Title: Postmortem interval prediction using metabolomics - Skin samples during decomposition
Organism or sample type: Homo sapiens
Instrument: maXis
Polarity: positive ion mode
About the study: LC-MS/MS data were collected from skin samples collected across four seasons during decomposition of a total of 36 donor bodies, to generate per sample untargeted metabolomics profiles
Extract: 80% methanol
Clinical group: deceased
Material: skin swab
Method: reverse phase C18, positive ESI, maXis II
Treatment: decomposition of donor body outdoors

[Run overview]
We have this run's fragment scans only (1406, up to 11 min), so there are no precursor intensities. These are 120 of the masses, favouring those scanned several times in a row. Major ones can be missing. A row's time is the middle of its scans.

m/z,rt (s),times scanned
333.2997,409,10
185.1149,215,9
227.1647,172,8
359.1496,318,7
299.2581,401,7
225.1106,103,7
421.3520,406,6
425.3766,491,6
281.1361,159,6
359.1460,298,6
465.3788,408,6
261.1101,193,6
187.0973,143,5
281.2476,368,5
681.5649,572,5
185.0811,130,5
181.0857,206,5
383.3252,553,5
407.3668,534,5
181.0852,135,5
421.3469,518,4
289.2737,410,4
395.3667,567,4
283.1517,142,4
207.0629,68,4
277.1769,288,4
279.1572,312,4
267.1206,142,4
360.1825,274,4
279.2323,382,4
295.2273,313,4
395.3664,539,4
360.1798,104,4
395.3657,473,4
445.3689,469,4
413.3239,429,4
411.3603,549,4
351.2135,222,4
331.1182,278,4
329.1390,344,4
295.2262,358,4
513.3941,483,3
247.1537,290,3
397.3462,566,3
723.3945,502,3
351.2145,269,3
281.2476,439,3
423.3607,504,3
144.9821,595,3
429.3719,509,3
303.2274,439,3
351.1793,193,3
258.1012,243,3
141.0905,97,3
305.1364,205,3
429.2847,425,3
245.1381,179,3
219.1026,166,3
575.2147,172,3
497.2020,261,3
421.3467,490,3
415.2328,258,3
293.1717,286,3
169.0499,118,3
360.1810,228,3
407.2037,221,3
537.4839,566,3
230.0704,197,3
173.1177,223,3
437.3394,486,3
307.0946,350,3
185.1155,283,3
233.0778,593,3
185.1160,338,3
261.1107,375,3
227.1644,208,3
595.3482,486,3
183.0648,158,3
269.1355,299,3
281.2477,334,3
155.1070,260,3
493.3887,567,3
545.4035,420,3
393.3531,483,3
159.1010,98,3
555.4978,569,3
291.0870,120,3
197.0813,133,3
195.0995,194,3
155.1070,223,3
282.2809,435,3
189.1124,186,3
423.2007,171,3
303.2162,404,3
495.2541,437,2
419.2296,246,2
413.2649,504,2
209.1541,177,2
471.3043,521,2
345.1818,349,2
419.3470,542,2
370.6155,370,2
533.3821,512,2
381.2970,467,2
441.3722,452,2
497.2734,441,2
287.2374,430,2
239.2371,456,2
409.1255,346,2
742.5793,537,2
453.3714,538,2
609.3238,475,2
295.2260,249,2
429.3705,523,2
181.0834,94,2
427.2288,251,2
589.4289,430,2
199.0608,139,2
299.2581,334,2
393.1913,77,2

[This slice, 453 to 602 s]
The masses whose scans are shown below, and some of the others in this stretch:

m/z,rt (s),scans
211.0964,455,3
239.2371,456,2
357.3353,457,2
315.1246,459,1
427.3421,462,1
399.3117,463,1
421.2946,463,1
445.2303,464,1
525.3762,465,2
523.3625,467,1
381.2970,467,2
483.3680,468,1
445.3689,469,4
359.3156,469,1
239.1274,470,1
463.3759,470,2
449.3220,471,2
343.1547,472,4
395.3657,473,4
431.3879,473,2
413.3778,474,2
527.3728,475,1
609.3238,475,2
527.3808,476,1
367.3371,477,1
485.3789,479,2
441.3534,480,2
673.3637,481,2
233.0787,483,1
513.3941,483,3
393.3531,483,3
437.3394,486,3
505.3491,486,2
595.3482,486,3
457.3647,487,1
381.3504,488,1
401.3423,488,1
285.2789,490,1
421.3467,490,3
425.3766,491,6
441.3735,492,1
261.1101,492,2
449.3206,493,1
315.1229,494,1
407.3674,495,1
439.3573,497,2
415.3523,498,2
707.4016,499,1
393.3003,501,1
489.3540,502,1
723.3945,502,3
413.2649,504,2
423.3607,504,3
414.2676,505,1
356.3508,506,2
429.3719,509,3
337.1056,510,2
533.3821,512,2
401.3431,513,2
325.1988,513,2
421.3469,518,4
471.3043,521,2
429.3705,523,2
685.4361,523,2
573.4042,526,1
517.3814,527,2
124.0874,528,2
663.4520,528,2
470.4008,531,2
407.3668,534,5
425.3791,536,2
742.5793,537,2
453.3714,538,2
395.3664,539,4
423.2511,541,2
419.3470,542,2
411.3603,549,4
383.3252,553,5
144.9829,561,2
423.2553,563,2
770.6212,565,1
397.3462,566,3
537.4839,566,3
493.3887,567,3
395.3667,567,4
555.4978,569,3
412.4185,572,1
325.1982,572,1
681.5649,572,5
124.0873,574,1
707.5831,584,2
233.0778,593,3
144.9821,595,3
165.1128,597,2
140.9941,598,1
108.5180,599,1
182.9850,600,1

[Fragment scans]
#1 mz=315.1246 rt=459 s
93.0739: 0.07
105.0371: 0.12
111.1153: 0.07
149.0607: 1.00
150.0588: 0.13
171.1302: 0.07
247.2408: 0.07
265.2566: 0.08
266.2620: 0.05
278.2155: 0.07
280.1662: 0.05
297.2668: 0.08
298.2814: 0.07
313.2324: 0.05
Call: Likely Diethylene glycol dibenzoate, O=C(OCCOCCOC(=O)c1ccccc1)c1ccccc1 (C18H18O5, [M+H]+). A better scan would help confirm this. Confidence 0.76.
Ranked candidates for C18H18O5 [M+H]+:
- Diethylene glycol dibenzoate, O=C(OCCOCCOC(=O)c1ccccc1)c1ccccc1: 0.76
- none of these: 0.24
Peak assignments:
- m/z 149.0607 C9H9O2+ (piece *CCOC(=O)c1ccccc1)

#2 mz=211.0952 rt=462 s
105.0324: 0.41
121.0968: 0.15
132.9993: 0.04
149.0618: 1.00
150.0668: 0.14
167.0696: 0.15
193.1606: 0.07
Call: The ion is C11H15O4+. A better scan would help confirm this. Some main peaks are unassigned, so the spectrum may be mixed.

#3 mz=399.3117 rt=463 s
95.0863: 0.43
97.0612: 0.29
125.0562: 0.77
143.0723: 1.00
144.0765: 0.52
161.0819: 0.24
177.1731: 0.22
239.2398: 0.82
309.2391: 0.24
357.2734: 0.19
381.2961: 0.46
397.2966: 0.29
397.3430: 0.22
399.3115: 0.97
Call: Ion formula probably C23H43O5+. A better scan would help confirm this. Some main peaks are unassigned, so the spectrum may be mixed.

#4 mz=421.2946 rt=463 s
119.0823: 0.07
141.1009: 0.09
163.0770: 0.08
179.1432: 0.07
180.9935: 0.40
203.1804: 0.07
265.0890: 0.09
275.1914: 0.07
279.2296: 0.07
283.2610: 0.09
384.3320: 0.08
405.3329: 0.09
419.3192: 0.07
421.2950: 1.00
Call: Ion formula probably C23H42NaO5+. This ion alone may not settle the call.

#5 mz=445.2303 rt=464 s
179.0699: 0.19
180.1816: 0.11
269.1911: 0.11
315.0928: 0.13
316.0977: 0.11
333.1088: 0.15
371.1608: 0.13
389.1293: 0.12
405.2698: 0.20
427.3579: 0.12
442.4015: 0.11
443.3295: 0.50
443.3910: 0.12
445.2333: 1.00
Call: Ion formula probably C20H39NaO7P+. The call may need more than this one scan.

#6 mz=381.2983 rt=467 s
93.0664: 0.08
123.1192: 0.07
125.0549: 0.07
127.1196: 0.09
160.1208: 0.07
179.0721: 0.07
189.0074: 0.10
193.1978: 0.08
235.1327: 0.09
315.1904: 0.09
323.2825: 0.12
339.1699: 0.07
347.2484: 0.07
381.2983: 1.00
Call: The ion is C21H42NaO4+. This ion alone may not settle the call.

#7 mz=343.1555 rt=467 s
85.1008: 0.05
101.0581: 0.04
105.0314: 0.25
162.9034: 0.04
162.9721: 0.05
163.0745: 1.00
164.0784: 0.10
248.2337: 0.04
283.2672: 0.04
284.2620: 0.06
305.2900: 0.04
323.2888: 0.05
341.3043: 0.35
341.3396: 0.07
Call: Likely Di(propylene glycol) dibenzoate, CC(COCC(C)OC(=O)c1ccccc1)OC(=O)c1ccccc1 (C20H22O5, [M+H]+). A better scan would help confirm this. Confidence 0.77.
Ranked candidates for C20H22O5 [M+H]+:
- Di(propylene glycol) dibenzoate, CC(COCC(C)OC(=O)c1ccccc1)OC(=O)c1ccccc1: 0.77
- 2-(2-benzoyloxypropoxy)propyl benzoate, CC(COC(=O)c1ccccc1)OCC(C)OC(=O)c1ccccc1: 0.03
- none of these: 0.20
Peak assignments:
- m/z 85.1008 C6H13+
- m/z 163.0745 C10H11O2+ (piece *CC(C)OC(=O)c1ccccc1)

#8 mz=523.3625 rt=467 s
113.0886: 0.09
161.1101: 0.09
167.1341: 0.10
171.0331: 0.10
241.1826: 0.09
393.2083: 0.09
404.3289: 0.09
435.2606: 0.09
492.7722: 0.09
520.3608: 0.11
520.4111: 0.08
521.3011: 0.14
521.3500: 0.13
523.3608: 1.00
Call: The ion is C28H52NaO7+. This ion alone may not settle the call.

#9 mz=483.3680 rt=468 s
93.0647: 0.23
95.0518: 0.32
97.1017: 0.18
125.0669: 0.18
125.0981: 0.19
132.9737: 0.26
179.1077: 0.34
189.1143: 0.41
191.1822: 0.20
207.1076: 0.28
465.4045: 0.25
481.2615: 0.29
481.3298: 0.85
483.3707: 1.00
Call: Ion formula probably C28H51O6+. This ion alone may not settle the call. Some main peaks are unassigned, so the spectrum may be mixed.

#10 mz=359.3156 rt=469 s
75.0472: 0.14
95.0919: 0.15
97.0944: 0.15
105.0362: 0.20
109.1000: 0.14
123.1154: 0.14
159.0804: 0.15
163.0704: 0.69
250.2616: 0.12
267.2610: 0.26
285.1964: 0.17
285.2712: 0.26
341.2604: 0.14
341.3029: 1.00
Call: The ion is C21H43O4+. A better scan would help confirm this. Some main peaks are unassigned, so the spectrum may be mixed.

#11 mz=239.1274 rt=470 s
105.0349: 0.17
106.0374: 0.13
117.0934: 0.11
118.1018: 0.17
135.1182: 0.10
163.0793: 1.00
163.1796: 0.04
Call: The ion is C13H19O4+. A better scan would help confirm this. Some main peaks are unassigned, so the spectrum may be mixed.

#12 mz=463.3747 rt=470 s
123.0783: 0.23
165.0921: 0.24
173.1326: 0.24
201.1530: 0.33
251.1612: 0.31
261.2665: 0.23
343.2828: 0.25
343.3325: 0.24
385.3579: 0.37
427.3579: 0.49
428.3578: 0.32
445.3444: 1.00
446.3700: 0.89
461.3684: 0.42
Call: Ion formula probably C29H51O4+. A better scan would help confirm this. Some main peaks are unassigned, so the spectrum may be mixed.

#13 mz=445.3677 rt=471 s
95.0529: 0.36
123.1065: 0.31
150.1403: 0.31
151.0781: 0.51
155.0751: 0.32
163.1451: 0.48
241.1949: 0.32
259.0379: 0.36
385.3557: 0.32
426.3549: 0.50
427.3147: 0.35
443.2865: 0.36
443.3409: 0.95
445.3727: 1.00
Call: Ion formula probably C29H49O3+. A better scan would help confirm this. Some main peaks are unassigned, so the spectrum may be mixed.

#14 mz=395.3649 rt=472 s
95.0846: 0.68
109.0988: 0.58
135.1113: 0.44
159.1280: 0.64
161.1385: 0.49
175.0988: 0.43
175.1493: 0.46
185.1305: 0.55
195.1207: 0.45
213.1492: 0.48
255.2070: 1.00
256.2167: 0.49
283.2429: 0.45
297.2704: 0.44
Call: Ion formula probably C29H47+. A better scan would help confirm this. Some main peaks are unassigned, so the spectrum may be mixed.

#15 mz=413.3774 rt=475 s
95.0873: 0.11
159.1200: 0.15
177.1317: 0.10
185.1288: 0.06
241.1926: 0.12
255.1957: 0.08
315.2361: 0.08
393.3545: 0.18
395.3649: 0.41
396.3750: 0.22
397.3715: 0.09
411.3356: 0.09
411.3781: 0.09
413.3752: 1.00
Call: Ion formula probably C29H49O+.

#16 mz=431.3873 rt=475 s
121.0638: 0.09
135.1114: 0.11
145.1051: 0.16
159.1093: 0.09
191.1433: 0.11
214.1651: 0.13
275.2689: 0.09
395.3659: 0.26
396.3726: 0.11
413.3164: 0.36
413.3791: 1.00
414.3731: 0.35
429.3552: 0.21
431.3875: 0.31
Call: Ion formula probably C29H51O2+. Confidence 0.80.
Peak assignments:
- m/z 121.0638 C8H9O+
- m/z 191.1433 C13H19O+
- m/z 395.3659 C29H47+ (2 H2O lost)
- m/z 413.3791 C29H49O+ (H2O lost)
- m/z 431.3875 C29H51O2+ (precursor)

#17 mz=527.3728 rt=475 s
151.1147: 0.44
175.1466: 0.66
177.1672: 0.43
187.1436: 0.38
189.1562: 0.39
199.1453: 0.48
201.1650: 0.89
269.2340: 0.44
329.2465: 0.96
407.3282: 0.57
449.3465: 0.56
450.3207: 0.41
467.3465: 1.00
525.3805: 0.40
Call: Ion formula probably C33H51O5+. Some main peaks are unassigned, so the spectrum may be mixed.

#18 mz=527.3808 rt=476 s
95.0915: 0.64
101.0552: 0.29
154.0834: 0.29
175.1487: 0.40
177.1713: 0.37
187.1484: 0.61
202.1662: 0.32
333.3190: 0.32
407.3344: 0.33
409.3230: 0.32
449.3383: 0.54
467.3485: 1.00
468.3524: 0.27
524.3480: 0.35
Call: Neutral losses: C6H6 to 449.3383.

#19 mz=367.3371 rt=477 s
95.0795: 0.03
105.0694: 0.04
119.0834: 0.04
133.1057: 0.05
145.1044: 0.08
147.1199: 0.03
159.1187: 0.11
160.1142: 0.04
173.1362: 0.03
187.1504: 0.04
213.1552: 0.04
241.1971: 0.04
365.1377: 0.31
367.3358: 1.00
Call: Ion formula probably C27H43+. A better scan would help confirm this.

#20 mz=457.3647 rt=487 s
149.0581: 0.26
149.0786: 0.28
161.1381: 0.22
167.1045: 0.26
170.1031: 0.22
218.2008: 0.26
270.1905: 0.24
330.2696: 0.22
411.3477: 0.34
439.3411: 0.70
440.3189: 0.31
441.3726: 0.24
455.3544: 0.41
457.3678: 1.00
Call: Ion formula probably C30H49O3+. A better scan would help confirm this. Some main peaks are unassigned, so the spectrum may be mixed.

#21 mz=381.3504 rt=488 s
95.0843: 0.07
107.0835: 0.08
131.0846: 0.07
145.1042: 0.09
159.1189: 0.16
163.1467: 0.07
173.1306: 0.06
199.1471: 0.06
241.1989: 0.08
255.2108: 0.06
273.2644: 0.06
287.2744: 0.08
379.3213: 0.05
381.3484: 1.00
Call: Ion formula probably C28H45+. A better scan would help confirm this.

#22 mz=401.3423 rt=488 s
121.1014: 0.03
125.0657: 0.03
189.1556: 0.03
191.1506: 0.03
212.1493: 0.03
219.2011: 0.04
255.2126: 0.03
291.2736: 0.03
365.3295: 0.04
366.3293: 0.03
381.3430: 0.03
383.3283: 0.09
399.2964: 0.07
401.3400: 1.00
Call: Ion formula probably C27H45O2+.

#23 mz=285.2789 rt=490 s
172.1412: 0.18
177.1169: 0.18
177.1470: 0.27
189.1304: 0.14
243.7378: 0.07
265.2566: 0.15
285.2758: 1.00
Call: Ion formula probably C18H37O2+. A better scan would help confirm this.

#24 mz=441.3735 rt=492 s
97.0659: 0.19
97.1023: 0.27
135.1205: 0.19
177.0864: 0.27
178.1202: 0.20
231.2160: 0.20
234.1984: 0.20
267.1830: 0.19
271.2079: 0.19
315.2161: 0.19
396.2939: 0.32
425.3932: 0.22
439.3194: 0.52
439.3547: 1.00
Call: Small ions: 97.1023 C7H13+.

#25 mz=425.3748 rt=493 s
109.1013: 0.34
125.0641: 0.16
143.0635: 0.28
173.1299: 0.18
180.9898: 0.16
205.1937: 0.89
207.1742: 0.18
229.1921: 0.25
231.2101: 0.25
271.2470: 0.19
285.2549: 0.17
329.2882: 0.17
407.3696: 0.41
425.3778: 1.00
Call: Ion formula probably C30H49O+. Confidence 0.85.
Ranked candidates for C30H52O3 [M+H-2H2O]+:
- Protopanaxadiol, CC(C)=CCCC(C)(O)C1CCC2(C)C1C(O)CC1C3(C)CCC(O)C(C)(C)C3CCC12C: 0.24
- none of these: 0.76
Peak assignments:
- m/z 109.1013 C8H13+
- m/z 205.1937 C15H25+
- m/z 207.1742 C14H23O+
- m/z 231.2101 C17H27+
- m/z 285.2549 C21H33+
- m/z 407.3696 C30H47+ (H2O lost)
- m/z 425.3778 C30H49O+ (precursor)

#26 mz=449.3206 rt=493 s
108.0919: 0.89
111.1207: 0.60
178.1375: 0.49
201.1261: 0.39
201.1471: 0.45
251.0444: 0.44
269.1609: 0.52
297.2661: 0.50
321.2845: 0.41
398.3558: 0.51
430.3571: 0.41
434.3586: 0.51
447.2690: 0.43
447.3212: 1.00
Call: The ion is C25H46NaO5+. This ion alone may not settle the call. Some main peaks are unassigned, so the spectrum may be mixed.

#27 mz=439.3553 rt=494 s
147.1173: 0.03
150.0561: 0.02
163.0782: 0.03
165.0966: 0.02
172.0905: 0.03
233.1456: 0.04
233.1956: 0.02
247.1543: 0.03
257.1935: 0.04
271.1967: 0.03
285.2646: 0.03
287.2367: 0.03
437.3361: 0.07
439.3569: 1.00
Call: Ion formula probably C30H47O2+. A better scan would help confirm this.

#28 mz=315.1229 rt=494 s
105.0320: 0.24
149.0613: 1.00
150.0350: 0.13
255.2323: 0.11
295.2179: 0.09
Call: [M+H]+ of C18H18O5; best candidate, uncertain: Diethylene glycol dibenzoate, O=C(OCCOCCOC(=O)c1ccccc1)c1ccccc1. Confidence 0.65.
Ranked candidates for C18H18O5 [M+H]+:
- Diethylene glycol dibenzoate, O=C(OCCOCCOC(=O)c1ccccc1)c1ccccc1: 0.65
- none of these: 0.35
Peak assignments:
- m/z 105.0320 C7H5O+
- m/z 149.0613 C9H9O2+

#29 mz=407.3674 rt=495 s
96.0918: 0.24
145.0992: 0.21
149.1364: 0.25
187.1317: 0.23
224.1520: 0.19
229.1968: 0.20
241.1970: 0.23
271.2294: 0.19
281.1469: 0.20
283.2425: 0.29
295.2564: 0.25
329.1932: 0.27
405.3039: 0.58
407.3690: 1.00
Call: Ion formula probably C30H47+. This ion alone may not settle the call. Some main peaks are unassigned, so the spectrum may be mixed.

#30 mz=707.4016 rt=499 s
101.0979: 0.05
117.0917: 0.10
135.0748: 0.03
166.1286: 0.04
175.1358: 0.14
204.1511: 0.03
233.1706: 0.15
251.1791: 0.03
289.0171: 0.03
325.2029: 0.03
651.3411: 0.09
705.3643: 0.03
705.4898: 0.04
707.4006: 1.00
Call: Neutral losses: C4H8 to 651.3411. Small ions: 101.0979 C6H13O+.

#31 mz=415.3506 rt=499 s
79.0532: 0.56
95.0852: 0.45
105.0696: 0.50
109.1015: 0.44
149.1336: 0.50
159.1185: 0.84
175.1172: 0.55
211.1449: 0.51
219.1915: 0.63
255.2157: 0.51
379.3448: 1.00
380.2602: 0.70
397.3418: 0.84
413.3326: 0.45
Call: Neutral losses: H2O to 397.3418. Small ions: 149.1336 C11H17+.

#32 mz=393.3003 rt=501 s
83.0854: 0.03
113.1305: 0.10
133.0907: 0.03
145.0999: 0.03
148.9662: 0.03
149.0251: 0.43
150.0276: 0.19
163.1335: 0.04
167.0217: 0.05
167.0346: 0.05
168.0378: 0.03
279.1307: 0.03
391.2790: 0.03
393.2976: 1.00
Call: Ion formula probably C24H41O4+. A better scan would help confirm this. Confidence 0.85.
Peak assignments:
- m/z 83.0854 C6H11+
- m/z 145.0999 C11H13+
- m/z 149.0251 C8H5O3+
- m/z 163.1335 C8H19O3+
- m/z 167.0346 C8H7O4+
- m/z 393.2976 C24H41O4+ (precursor)

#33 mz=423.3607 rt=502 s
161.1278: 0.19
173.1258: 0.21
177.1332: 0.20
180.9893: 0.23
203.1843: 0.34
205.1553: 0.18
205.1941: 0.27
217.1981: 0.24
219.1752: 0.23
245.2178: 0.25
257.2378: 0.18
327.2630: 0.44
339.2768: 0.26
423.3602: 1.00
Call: Ion formula probably C30H47O+. A better scan would help confirm this. Some main peaks are unassigned, so the spectrum may be mixed.

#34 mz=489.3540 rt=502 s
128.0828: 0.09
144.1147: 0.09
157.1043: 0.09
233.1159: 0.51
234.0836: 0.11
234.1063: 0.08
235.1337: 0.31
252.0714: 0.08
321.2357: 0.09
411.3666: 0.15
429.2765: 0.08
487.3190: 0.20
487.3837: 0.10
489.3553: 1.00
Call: The ion is C28H50NaO5+. A better scan would help confirm this.

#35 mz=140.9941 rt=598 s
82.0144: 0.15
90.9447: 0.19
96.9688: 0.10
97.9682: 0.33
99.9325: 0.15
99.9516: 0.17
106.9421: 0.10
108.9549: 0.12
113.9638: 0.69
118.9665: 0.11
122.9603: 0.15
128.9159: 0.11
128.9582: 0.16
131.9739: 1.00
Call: Ion formula probably C2H6O5P+. Some main peaks are unassigned, so the spectrum may be mixed.

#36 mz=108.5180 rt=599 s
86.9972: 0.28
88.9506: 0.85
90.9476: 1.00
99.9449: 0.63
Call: Likely inorganic or metal-containing ion. A better scan would help confirm this. Confidence 0.78.

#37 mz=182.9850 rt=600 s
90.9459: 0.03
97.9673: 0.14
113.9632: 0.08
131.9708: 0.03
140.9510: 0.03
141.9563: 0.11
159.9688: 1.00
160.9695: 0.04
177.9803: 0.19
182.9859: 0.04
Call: Likely inorganic or metal-containing ion. Confidence 0.80.

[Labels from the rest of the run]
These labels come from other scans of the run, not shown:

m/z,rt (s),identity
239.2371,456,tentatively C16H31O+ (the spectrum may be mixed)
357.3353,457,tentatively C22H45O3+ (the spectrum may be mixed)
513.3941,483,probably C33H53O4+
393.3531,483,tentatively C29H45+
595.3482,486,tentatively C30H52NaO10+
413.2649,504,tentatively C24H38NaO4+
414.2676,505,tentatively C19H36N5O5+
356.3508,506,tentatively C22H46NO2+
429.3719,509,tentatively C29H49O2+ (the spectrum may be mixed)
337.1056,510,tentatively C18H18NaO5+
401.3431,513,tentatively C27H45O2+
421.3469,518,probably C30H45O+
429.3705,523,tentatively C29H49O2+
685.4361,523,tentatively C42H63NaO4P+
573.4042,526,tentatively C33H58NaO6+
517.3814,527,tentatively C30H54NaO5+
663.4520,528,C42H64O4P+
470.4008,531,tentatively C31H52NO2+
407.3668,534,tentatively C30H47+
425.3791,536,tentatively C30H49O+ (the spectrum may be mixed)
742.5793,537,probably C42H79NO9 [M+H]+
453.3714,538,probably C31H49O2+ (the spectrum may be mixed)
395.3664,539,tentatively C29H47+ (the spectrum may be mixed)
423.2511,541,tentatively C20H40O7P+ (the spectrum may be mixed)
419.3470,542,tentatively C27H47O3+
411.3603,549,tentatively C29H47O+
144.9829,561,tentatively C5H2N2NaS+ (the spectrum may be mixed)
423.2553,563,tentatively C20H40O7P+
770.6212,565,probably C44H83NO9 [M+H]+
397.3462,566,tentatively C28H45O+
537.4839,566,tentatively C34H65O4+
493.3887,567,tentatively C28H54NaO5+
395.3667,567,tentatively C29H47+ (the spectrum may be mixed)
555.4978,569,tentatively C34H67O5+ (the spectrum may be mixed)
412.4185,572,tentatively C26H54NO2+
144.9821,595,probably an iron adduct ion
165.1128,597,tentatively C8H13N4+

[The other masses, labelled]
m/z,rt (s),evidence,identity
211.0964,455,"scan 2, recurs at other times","probably C11H15O4+ (the spectrum may be mixed) (perhaps background, or a peak's tail)"
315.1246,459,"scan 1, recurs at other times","likely Diethylene glycol dibenzoate, C18H18O5 [M+H]+, usually a lab contaminant (perhaps background, or a peak's tail)"
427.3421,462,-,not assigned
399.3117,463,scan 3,tentatively C23H43O5+ (the spectrum may be mixed)
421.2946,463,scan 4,tentatively C23H42NaO5+
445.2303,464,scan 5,tentatively C20H39NaO7P+
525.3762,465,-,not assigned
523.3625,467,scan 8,probably C28H52NaO7+
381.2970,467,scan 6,probably C21H42NaO4+
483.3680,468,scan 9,tentatively C28H51O6+ (the spectrum may be mixed)
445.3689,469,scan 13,tentatively C29H49O3+ (the spectrum may be mixed)
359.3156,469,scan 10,probably C21H43O4+ (the spectrum may be mixed)
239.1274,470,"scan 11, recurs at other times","probably C13H19O4+ (the spectrum may be mixed) (perhaps background, or a peak's tail)"
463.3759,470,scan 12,tentatively C29H51O4+ (the spectrum may be mixed)
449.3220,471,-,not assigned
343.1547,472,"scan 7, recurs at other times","likely Di(propylene glycol) dibenzoate, C20H22O5 [M+H]+, usually a lab contaminant (perhaps background, or a peak's tail)"
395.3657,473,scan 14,tentatively C29H47+ (the spectrum may be mixed)
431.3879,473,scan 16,tentatively C29H51O2+
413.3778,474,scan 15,tentatively C29H49O+
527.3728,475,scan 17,tentatively C33H51O5+ (the spectrum may be mixed)
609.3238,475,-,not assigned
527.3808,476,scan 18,not assigned
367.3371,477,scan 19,tentatively C27H43+
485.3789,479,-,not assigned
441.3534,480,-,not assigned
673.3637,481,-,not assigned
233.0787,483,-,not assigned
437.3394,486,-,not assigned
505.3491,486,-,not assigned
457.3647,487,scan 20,tentatively C30H49O3+ (the spectrum may be mixed)
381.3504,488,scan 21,tentatively C28H45+
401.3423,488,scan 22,tentatively C27H45O2+
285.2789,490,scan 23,tentatively C18H37O2+
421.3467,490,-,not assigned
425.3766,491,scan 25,tentatively C30H49O+
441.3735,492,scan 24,not assigned
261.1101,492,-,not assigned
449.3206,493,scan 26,probably C25H46NaO5+ (the spectrum may be mixed)
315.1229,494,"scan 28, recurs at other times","tentatively Diethylene glycol dibenzoate, C18H18O5 [M+H]+, usually a lab contaminant (perhaps background, or a peak's tail)"
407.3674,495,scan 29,tentatively C30H47+ (the spectrum may be mixed)
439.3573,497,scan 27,tentatively C30H47O2+
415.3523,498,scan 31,not assigned
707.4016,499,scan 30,not assigned
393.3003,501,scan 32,tentatively C24H41O4+
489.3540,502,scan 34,probably C28H50NaO5+
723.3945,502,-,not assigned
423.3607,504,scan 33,tentatively C30H47O+ (the spectrum may be mixed)
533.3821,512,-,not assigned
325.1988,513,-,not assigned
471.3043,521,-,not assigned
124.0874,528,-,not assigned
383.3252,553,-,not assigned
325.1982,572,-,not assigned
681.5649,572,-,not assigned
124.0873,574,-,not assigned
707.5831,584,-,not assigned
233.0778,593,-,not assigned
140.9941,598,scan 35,tentatively C2H6O5P+ (the spectrum may be mixed)
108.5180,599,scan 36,probably an inorganic or metal-containing ion
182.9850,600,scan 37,probably an inorganic or metal-containing ion